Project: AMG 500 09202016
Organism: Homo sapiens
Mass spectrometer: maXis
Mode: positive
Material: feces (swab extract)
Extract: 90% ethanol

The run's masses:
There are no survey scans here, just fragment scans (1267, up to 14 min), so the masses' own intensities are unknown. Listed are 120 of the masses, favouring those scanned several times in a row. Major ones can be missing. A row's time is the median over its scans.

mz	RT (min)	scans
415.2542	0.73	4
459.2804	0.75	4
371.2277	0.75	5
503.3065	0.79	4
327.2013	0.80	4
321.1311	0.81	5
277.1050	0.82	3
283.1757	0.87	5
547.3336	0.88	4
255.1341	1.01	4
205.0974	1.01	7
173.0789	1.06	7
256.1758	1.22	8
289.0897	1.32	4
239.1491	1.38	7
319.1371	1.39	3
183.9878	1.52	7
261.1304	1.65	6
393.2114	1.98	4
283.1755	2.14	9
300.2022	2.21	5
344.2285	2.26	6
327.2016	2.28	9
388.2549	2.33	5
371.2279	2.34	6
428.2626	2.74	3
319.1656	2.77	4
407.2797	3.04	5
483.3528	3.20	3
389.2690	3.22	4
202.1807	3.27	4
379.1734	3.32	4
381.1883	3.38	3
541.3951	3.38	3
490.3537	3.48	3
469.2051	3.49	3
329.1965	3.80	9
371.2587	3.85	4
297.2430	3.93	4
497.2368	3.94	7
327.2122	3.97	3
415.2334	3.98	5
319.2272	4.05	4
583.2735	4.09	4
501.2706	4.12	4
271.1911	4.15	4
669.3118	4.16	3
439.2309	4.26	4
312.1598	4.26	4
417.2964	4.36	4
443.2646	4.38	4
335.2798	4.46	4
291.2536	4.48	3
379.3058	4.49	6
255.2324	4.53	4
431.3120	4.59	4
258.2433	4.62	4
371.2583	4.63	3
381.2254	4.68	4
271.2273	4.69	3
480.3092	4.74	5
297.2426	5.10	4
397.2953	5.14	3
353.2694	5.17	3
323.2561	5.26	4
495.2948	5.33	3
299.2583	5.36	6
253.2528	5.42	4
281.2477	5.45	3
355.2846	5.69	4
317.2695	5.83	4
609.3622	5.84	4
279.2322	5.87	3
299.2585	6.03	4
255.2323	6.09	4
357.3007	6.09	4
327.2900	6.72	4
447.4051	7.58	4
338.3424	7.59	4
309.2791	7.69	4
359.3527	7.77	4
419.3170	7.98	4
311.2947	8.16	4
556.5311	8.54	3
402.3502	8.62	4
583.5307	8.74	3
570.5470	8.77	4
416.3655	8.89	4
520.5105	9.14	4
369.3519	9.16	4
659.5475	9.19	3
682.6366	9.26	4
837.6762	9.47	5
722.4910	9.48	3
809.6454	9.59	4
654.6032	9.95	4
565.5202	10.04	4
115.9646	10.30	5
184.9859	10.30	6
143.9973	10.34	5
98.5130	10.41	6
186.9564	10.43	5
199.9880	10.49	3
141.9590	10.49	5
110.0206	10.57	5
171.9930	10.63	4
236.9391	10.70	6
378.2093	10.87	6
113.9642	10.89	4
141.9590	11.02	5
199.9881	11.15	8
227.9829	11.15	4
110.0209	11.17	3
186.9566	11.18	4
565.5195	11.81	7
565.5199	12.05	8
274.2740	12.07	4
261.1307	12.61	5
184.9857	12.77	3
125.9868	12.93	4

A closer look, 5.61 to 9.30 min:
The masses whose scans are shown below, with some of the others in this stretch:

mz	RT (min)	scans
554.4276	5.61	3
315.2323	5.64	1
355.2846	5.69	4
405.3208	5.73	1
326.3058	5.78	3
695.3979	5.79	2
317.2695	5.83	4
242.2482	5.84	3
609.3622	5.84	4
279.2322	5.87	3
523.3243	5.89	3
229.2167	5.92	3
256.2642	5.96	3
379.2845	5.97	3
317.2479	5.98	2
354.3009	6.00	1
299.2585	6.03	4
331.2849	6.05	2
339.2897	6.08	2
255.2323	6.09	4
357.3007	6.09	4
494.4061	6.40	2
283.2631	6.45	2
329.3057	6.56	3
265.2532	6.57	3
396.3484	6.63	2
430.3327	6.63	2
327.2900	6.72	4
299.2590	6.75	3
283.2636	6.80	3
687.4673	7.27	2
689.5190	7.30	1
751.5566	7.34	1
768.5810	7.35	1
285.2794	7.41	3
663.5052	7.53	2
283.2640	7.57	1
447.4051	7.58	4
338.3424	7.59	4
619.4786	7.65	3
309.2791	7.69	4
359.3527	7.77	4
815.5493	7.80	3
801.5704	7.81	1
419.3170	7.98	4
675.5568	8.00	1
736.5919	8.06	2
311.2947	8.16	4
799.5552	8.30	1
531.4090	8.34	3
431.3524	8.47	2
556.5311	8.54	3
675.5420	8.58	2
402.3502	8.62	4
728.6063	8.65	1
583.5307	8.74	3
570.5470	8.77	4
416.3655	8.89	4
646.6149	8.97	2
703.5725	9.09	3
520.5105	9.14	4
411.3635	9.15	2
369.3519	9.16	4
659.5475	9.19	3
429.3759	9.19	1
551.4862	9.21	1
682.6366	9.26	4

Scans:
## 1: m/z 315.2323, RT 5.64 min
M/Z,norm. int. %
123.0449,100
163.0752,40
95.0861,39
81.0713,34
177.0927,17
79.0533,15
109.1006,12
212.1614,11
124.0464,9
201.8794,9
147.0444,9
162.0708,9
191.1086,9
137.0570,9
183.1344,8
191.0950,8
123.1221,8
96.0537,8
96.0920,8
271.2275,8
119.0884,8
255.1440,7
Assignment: C21H31O2+; most likely C21H30O2 as [M+H]+. No structure assigned.
Chance of each structure for C21H30O2 [M+H]+:
  5-(8,11,14-pentadecatrienyl)resorcinol, C=CCC=CCC=CCCCCCCCc1cc(O)cc(O)c1: 0.07
  CC1=CCC2C(C)(C)CCCC2(C)C1Cc1cc(O)ccc1O: 0.04
  none of these: 0.89
Fragment ions:
  95.0861: C7H11+
  109.1006: C8H13+
  123.0449: C7H7O2+ (loss of C14H24)
  147.0444: C9H7O2+ (loss of C12H24)
  163.0752: C10H11O2+ (loss of C11H20)

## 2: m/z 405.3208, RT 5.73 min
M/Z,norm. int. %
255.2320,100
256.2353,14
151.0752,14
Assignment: Tentatively 2-[2-[2-(2-hydroxyethoxy)ethoxy]ethoxy]ethyl tetradecanoate, CCCCCCCCCCCCCC(=O)OCCOCCOCCOCCO or a related isomer (C22H44O6, [M+H]+). Class: Fatty Acyls.
Fragment ions:
  151.0752: C9H11O2+
  255.2320: C16H31O2+ (loss of C6H14O4)

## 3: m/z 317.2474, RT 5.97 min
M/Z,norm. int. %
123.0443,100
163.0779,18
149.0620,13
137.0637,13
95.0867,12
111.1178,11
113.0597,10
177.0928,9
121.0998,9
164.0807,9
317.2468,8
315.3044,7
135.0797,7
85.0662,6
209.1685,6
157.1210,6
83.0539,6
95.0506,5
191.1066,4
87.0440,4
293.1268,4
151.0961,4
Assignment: C21H33O2+; most likely C21H32O2 as [M+H]+. No structure assigned. Class: Phenols.
Fragment ions:
  95.0867: C7H11+
  111.1178: C8H15+
  113.0597: C6H9O2+
  123.0443: C7H7O2+ (loss of C14H26)
  191.1066: C12H15O2+ (loss of C9H18)
  317.2468: precursor

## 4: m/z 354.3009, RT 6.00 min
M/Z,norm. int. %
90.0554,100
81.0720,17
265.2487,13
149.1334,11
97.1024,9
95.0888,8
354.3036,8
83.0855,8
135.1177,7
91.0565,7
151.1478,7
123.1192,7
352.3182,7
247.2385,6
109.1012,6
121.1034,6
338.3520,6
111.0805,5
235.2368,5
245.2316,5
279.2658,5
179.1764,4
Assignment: A weak lead: FA 18:1 amide of alanine, C21H39NO3, [M+H]+.
Fragment ions:
  83.0855: C6H11+
  90.0554: C3H8NO2+
  97.1024: C7H13+
  109.1012: C8H13+
  111.0805: C7H11O+
  135.1177: C10H15+
  149.1334: C11H17+
  151.1478: C11H19+
  354.3036: precursor

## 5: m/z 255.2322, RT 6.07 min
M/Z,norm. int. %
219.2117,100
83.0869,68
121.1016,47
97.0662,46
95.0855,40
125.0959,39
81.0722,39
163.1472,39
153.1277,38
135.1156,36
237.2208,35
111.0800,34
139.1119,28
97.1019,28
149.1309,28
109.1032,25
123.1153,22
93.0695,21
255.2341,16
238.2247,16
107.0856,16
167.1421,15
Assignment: The ion is C16H31O2+.
Fragment ions:
  93.0695: C7H9+
  95.0855: C7H11+ (loss of C9H20O2)
  97.1019: C7H13+ (loss of C9H18O2)
  107.0856: C8H11+
  111.0800: C7H11O+ (loss of C9H20O)
  121.1016: C9H13+
  125.0959: C8H13O+ (loss of C8H18O)
  139.1119: C9H15O+ (loss of C7H16O)
  153.1277: C10H17O+ (loss of C6H14O)
  219.2117: C16H27+ (loss of 2 H2O)
  237.2208: C16H29O+ (loss of H2O)
  255.2341: precursor

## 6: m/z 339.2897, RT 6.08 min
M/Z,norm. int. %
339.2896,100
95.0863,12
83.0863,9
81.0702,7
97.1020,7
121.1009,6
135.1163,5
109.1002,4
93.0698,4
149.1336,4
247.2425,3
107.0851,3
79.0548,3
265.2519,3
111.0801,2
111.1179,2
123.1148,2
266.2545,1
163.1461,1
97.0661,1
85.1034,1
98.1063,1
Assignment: The ion is C21H39O3+. Class: Glycerolipids.
Fragment ions:
  79.0548: C6H7+
  81.0702: C6H9+
  83.0863: C6H11+
  93.0698: C7H9+
  95.0863: C7H11+
  97.1020: C7H13+
  107.0851: C8H11+
  111.0801: C7H11O+
  111.1179: C8H15+
  121.1009: C9H13+
  135.1163: C10H15+
  149.1336: C11H17+ (loss of C10H22O3)
  247.2425: C18H31+ (loss of C3H8O3)
  339.2896: precursor

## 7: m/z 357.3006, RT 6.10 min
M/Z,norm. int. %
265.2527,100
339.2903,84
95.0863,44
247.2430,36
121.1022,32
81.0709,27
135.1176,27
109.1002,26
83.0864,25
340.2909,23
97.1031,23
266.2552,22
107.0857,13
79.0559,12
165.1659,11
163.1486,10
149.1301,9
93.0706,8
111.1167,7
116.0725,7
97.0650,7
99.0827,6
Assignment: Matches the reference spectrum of MG 18:1: C21H40O4, ion [M+H]+. Class: monoacylglycerol.
Fragment ions:
  81.0709: C6H9+
  83.0864: C6H11+
  93.0706: C7H9+
  95.0863: C7H11+
  97.0650: C6H9O+
  107.0857: C8H11+
  111.1167: C8H15+
  121.1022: C9H13+
  135.1176: C10H15+
  163.1486: C12H19+
  247.2430: C18H31+
  265.2527: C18H33O+ (loss of C3H8O3)
  339.2903: C21H39O3+ (loss of H2O)

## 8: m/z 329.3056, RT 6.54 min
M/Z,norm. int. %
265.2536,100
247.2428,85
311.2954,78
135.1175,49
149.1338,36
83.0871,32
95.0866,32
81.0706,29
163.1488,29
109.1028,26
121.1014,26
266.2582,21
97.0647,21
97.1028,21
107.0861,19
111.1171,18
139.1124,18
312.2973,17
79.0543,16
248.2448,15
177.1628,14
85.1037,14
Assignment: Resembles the [M+H]+ spectrum of MG 18:1 (m/z 357.2999); the precursor differs by -CO. Formula C20H40O3, [M+H]+. The scaffold is a hypothesis.
Fragment ions:
  81.0706: C6H9+
  95.0866: C7H11+
  97.0647: C6H9O+
  107.0861: C8H11+
  111.1171: C8H15+
  121.1014: C9H13+
  135.1175: C10H15+
  139.1124: C9H15O+
  149.1338: C11H17+
  163.1488: C12H19+
  247.2428: C18H31+
  265.2536: C18H33O+
  311.2954: C20H39O2+ (loss of H2O)

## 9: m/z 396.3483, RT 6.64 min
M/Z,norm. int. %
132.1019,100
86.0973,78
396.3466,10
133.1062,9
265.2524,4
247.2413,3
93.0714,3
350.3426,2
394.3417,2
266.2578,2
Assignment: C24H45NO3, seen as [M+H]+: FA 18:1 amide of leucine. (N-acyl amide).
Fragment ions:
  86.0973: C5H12N+
  132.1019: C6H14NO2+
  265.2524: C18H33O+ (loss of C6H13NO2)
  350.3426: C23H44NO+ (loss of CH2O2)
  396.3466: precursor

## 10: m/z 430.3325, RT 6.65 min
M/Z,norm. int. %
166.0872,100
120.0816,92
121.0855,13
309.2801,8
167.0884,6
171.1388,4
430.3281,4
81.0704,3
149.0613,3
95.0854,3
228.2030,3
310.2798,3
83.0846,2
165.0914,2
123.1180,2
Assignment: C27H44NO3+; most likely C27H43NO3 as [M+H]+. No structure assigned. Class: Carboxylic acids and derivatives.
Fragment ions:
  120.0816: C8H10N+
  166.0872: C9H12NO2+
  171.1388: C10H19O2+
  309.2801: C20H37O2+ (loss of C7H7NO)
  430.3281: precursor

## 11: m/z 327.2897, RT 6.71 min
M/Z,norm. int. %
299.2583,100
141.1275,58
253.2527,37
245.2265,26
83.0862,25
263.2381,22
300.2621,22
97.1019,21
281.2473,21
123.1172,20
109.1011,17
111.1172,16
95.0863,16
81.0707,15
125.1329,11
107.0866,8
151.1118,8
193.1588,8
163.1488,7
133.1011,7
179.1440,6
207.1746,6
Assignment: C20H39O3+; most likely C20H38O3 as [M+H]+. No structure assigned. Class: Fatty Acyls.
Chance of each structure for C20H38O3 [M+H]+:
  ethyl 10-oxooctadecanoate, CCCCCCCCC(=O)CCCCCCCCC(=O)OCC: 0.25
  none of these: 0.75
Fragment ions:
  81.0707: C6H9+
  83.0862: C6H11+
  95.0863: C7H11+
  97.1019: C7H13+
  107.0866: C8H11+
  109.1011: C8H13+
  111.1172: C8H15+
  123.1172: C9H15+
  125.1329: C9H17+
  133.1011: C10H13+
  141.1275: C9H17O+ (loss of C11H22O2)
  151.1118: C10H15O+
  163.1488: C12H19+
  179.1440: C12H19O+
  245.2265: C18H29+
  253.2527: C17H33O+ (loss of C3H6O2)
  263.2381: C18H31O+
  281.2473: C18H33O2+ (loss of C2H6O)
  299.2583: C18H35O3+ (loss of C2H4)

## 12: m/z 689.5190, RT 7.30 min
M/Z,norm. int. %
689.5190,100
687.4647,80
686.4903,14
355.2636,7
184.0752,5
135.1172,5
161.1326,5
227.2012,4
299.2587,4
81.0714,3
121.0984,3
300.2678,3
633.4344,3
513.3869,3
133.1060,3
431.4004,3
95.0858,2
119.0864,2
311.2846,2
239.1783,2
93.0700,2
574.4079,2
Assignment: Small ions: 161.1326 C12H17+, 135.1172 C10H15+.

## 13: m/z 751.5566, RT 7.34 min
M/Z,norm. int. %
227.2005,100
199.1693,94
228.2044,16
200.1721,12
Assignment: The ion is C40H79O12+. This ion alone may not settle the call.
Fragment ions:
  199.1693: C12H23O2+
  227.2005: C14H27O2+

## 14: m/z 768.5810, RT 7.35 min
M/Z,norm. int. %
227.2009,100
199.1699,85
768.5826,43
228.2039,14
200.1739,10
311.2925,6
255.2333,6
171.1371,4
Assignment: Tentatively CCCCCCCCCCCC(=O)OCCOCCOCCOCCOCCOCCOCCOCCOCCOC(=O)CCCCCCCCC or a related isomer (C40H78O12, [M+NH4]+). Class: Glycerolipids.
Chance of each structure for C40H78O12 [M+NH4]+:
  CCCCCCCCCCCC(=O)OCCOCCOCCOCCOCCOCCOCCOCCOCCOC(=O)CCCCCCCCC: 0.46
  none of these: 0.54
Fragment ions:
  199.1699: C12H23O2+
  227.2009: C14H27O2+
  255.2333: C16H31O2+
  768.5826: precursor

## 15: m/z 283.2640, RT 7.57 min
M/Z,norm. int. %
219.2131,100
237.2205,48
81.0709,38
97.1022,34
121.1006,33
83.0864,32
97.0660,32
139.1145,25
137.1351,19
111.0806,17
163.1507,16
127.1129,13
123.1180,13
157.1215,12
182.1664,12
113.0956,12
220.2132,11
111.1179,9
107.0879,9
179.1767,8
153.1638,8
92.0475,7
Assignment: The ion is C18H35O2+. Class: Fatty Acyls.
Fragment ions:
  81.0709: C6H9+
  83.0864: C6H11+
  97.0660: C6H9O+ (loss of C12H26O)
  97.1022: C7H13+ (loss of C11H22O2)
  111.0806: C7H11O+ (loss of C11H24O)
  111.1179: C8H15+ (loss of C10H20O2)
  113.0956: C7H13O+ (loss of C11H22O)
  121.1006: C9H13+
  123.1180: C9H15+ (loss of C9H20O2)
  127.1129: C8H15O+ (loss of C10H20O)
  153.1638: C11H21+ (loss of C7H14O2)

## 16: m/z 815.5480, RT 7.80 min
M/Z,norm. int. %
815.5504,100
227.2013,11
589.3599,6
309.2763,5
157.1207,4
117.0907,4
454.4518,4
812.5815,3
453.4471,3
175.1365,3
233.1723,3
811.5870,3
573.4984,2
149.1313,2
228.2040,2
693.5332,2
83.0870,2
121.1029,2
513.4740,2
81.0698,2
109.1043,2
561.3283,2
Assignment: Small ions: 81.0698 C6H9+.

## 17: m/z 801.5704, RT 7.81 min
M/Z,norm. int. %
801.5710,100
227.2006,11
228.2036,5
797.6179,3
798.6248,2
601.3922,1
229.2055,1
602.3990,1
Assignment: C42H82NaO12+; most likely C42H82O12 as [M+Na]+. No structure assigned. Class: Glycerolipids.
Chance of each structure for C42H82O12 [M+Na]+:
  CCCCCCCCCCCC(=O)OCCOCCOCCOCCOCCOCCOCCOCCOCCOC(=O)CCCCCCCCCCC: 0.39
  none of these: 0.61
Fragment ions:
  227.2006: C14H27O2+
  601.3922: C30H58NaO10+
  801.5710: precursor

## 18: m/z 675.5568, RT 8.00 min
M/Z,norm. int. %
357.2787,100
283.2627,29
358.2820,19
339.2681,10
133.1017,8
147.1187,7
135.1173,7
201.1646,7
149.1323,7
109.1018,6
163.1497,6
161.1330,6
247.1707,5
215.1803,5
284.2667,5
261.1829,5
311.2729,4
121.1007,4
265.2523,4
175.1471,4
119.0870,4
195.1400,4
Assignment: The ion is C42H75O6+. Class: Steroids and steroid derivatives.
Fragment ions:
  109.1018: C8H13+
  121.1007: C9H13+
  133.1017: C10H13+
  135.1173: C10H15+
  149.1323: C11H17+
  161.1330: C12H17+
  201.1646: C15H21+
  215.1803: C16H23+
  247.1707: C16H23O2+
  265.2523: C18H33O+
  283.2627: C18H35O2+
  311.2729: C23H35+
  339.2681: C24H35O+
  357.2787: C24H37O2+

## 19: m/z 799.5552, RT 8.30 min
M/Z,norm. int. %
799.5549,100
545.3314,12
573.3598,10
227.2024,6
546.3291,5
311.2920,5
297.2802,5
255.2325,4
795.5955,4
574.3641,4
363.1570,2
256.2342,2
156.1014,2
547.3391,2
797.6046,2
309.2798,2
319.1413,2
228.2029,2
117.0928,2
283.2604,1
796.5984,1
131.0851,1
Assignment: No confident match or formula.

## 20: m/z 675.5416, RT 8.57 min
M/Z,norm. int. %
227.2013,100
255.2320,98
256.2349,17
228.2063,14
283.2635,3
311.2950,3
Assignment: The ion is C38H75O9+. This ion alone may not settle the call.
Fragment ions:
  227.2013: C14H27O2+
  255.2320: C16H31O2+

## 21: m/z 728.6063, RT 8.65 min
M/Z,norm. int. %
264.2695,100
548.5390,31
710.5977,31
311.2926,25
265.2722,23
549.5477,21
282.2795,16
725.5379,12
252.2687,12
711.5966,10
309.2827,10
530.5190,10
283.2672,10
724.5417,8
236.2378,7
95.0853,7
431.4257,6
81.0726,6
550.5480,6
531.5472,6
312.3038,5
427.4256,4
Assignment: hexosylceramide; HexCer 18:1;O2/18:0; C42H81NO8; [M+H]+. Double-bond positions are not determined.
Fragment ions:
  95.0853: C7H11+
  236.2378: C16H30N+
  252.2687: C17H34N+
  264.2695: C18H34N+
  282.2795: C18H36NO+
  431.4257: C30H55O+
  548.5390: C36H70NO2+ (loss of C6H12O6)
  710.5977: C42H80NO7+ (loss of H2O)

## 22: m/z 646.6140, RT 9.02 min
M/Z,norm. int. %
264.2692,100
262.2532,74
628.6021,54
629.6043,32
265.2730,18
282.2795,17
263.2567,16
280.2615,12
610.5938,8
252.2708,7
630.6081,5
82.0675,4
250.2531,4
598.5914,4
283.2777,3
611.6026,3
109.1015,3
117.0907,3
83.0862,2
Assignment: Fragments are those of a ceramide. Mass fits Cer 42:3;O2, C42H79NO3, as [M+H]+.
Fragment ions:
  250.2531: C17H32N+
  262.2532: C18H32N+
  264.2692: C18H34N+
  282.2795: C18H36NO+
  610.5938: C42H76NO+ (loss of 2 H2O)
  628.6021: C42H78NO2+ (loss of H2O)

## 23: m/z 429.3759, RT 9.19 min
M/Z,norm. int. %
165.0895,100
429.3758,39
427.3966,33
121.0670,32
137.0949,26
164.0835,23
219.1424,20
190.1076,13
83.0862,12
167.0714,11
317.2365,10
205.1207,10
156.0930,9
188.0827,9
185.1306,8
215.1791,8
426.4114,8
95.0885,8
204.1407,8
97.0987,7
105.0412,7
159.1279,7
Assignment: Small ions: 167.0714 C9H11O3+, 83.0862 C6H11+.

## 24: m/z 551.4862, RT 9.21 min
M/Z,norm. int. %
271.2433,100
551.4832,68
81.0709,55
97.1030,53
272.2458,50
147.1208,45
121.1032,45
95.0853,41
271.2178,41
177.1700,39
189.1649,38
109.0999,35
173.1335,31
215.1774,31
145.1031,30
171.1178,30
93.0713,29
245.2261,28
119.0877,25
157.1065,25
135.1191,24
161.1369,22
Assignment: Small ions: 173.1335 C13H17+, 171.1178 C13H15+, 95.0853 C7H11+, 81.0709 C6H9+.

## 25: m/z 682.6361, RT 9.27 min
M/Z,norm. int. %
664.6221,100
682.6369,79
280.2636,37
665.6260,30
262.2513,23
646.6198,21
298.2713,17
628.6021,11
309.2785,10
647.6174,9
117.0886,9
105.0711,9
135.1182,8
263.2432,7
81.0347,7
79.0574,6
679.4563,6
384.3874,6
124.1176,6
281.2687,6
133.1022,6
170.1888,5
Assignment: The ion is C42H84NO5+.

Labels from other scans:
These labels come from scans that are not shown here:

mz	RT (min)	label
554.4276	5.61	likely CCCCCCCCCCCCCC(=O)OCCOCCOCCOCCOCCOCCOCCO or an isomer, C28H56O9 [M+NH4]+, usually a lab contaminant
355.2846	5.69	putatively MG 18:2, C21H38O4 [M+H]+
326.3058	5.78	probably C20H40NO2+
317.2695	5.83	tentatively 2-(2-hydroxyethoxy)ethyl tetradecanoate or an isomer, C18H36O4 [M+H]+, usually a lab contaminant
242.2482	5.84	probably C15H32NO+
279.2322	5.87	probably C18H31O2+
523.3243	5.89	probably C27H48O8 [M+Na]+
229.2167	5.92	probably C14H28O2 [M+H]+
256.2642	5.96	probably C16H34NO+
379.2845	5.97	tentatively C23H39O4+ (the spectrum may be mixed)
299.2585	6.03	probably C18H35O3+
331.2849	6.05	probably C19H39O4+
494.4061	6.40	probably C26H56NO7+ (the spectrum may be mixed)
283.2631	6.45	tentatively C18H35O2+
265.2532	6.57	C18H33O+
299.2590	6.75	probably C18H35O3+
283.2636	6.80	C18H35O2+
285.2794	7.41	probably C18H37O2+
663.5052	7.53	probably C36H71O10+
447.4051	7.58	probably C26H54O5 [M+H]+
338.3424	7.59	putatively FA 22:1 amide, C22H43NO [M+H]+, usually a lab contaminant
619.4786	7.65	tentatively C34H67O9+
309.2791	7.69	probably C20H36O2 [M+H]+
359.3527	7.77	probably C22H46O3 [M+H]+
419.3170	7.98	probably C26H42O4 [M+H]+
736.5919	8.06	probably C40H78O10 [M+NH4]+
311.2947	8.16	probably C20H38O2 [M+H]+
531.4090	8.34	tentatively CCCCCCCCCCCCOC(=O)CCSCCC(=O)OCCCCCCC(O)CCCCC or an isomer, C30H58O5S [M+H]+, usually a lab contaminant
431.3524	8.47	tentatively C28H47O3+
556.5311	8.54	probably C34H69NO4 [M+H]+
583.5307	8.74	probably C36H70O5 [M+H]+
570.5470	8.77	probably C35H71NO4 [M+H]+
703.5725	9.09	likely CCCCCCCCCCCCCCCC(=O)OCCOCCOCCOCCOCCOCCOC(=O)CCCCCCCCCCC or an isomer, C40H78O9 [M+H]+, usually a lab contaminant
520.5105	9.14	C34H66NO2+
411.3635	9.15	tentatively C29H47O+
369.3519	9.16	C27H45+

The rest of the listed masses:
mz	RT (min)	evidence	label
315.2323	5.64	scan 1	probably C21H30O2 [M+H]+
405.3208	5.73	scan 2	tentatively 2-[2-[2-(2-hydroxyethoxy)ethoxy]ethoxy]ethyl tetradecanoate or an isomer, C22H44O6 [M+H]+, usually a lab contaminant
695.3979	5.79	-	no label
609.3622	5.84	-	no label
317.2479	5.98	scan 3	probably C21H32O2 [M+H]+
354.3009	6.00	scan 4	tentatively FA 18:1 amide of alanine, C21H39NO3 [M+H]+
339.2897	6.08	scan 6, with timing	probably [M+H-H2O]+ of the molecule that gives 357.3007 (putatively MG 18:1)
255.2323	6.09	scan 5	C16H31O2+
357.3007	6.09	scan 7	putatively MG 18:1, C21H40O4 [M+H]+
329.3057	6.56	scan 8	probably C20H40O3 [M+H]+
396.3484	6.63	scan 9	putatively FA 18:1 amide of leucine, C24H45NO3 [M+H]+
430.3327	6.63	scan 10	probably C27H43NO3 [M+H]+
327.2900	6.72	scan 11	probably C20H38O3 [M+H]+
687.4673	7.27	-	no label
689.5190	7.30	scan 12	no label
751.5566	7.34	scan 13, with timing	probably [M+H]+ of the molecule that gives 768.5810 (C40H78O12), usually a lab contaminant
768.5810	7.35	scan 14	tentatively CCCCCCCCCCCC(=O)OCCOCCOCCOCCOCCOCCOCCOCCOCCOC(=O)CCCCCCCCC or an isomer, C40H78O12 [M+NH4]+, usually a lab contaminant
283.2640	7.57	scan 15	C18H35O2+
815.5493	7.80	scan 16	no label
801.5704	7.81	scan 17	probably C42H82O12 [M+Na]+
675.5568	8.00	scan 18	C42H75O6+
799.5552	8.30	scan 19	no label
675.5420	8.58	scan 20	probably C38H75O9+
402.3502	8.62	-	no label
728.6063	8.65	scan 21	HexCer 18:1;O2/18:0, C42H81NO8 [M+H]+
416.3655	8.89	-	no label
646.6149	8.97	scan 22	Cer 42:3;O2, C42H79NO3 [M+H]+
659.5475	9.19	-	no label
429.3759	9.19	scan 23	no label
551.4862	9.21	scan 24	no label
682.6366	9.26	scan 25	probably C42H84NO5+

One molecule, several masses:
- At 6.09 min, 2 masses probably come from one molecule, putatively MG 18:1 (C21H40O4): 357.3007 [M+H]+ and 339.2897 [M+H-H2O]+.
- At 7.35 min, 2 masses probably come from one molecule, tentatively CCCCCCCCCCCC(=O)OCCOCCOCCOCCOCCOCCOCCOCCOCCOC(=O)CCCCCCCCC or an isomer (C40H78O12), usually a lab contaminant: 768.5810 [M+NH4]+ and 751.5566 [M+H]+.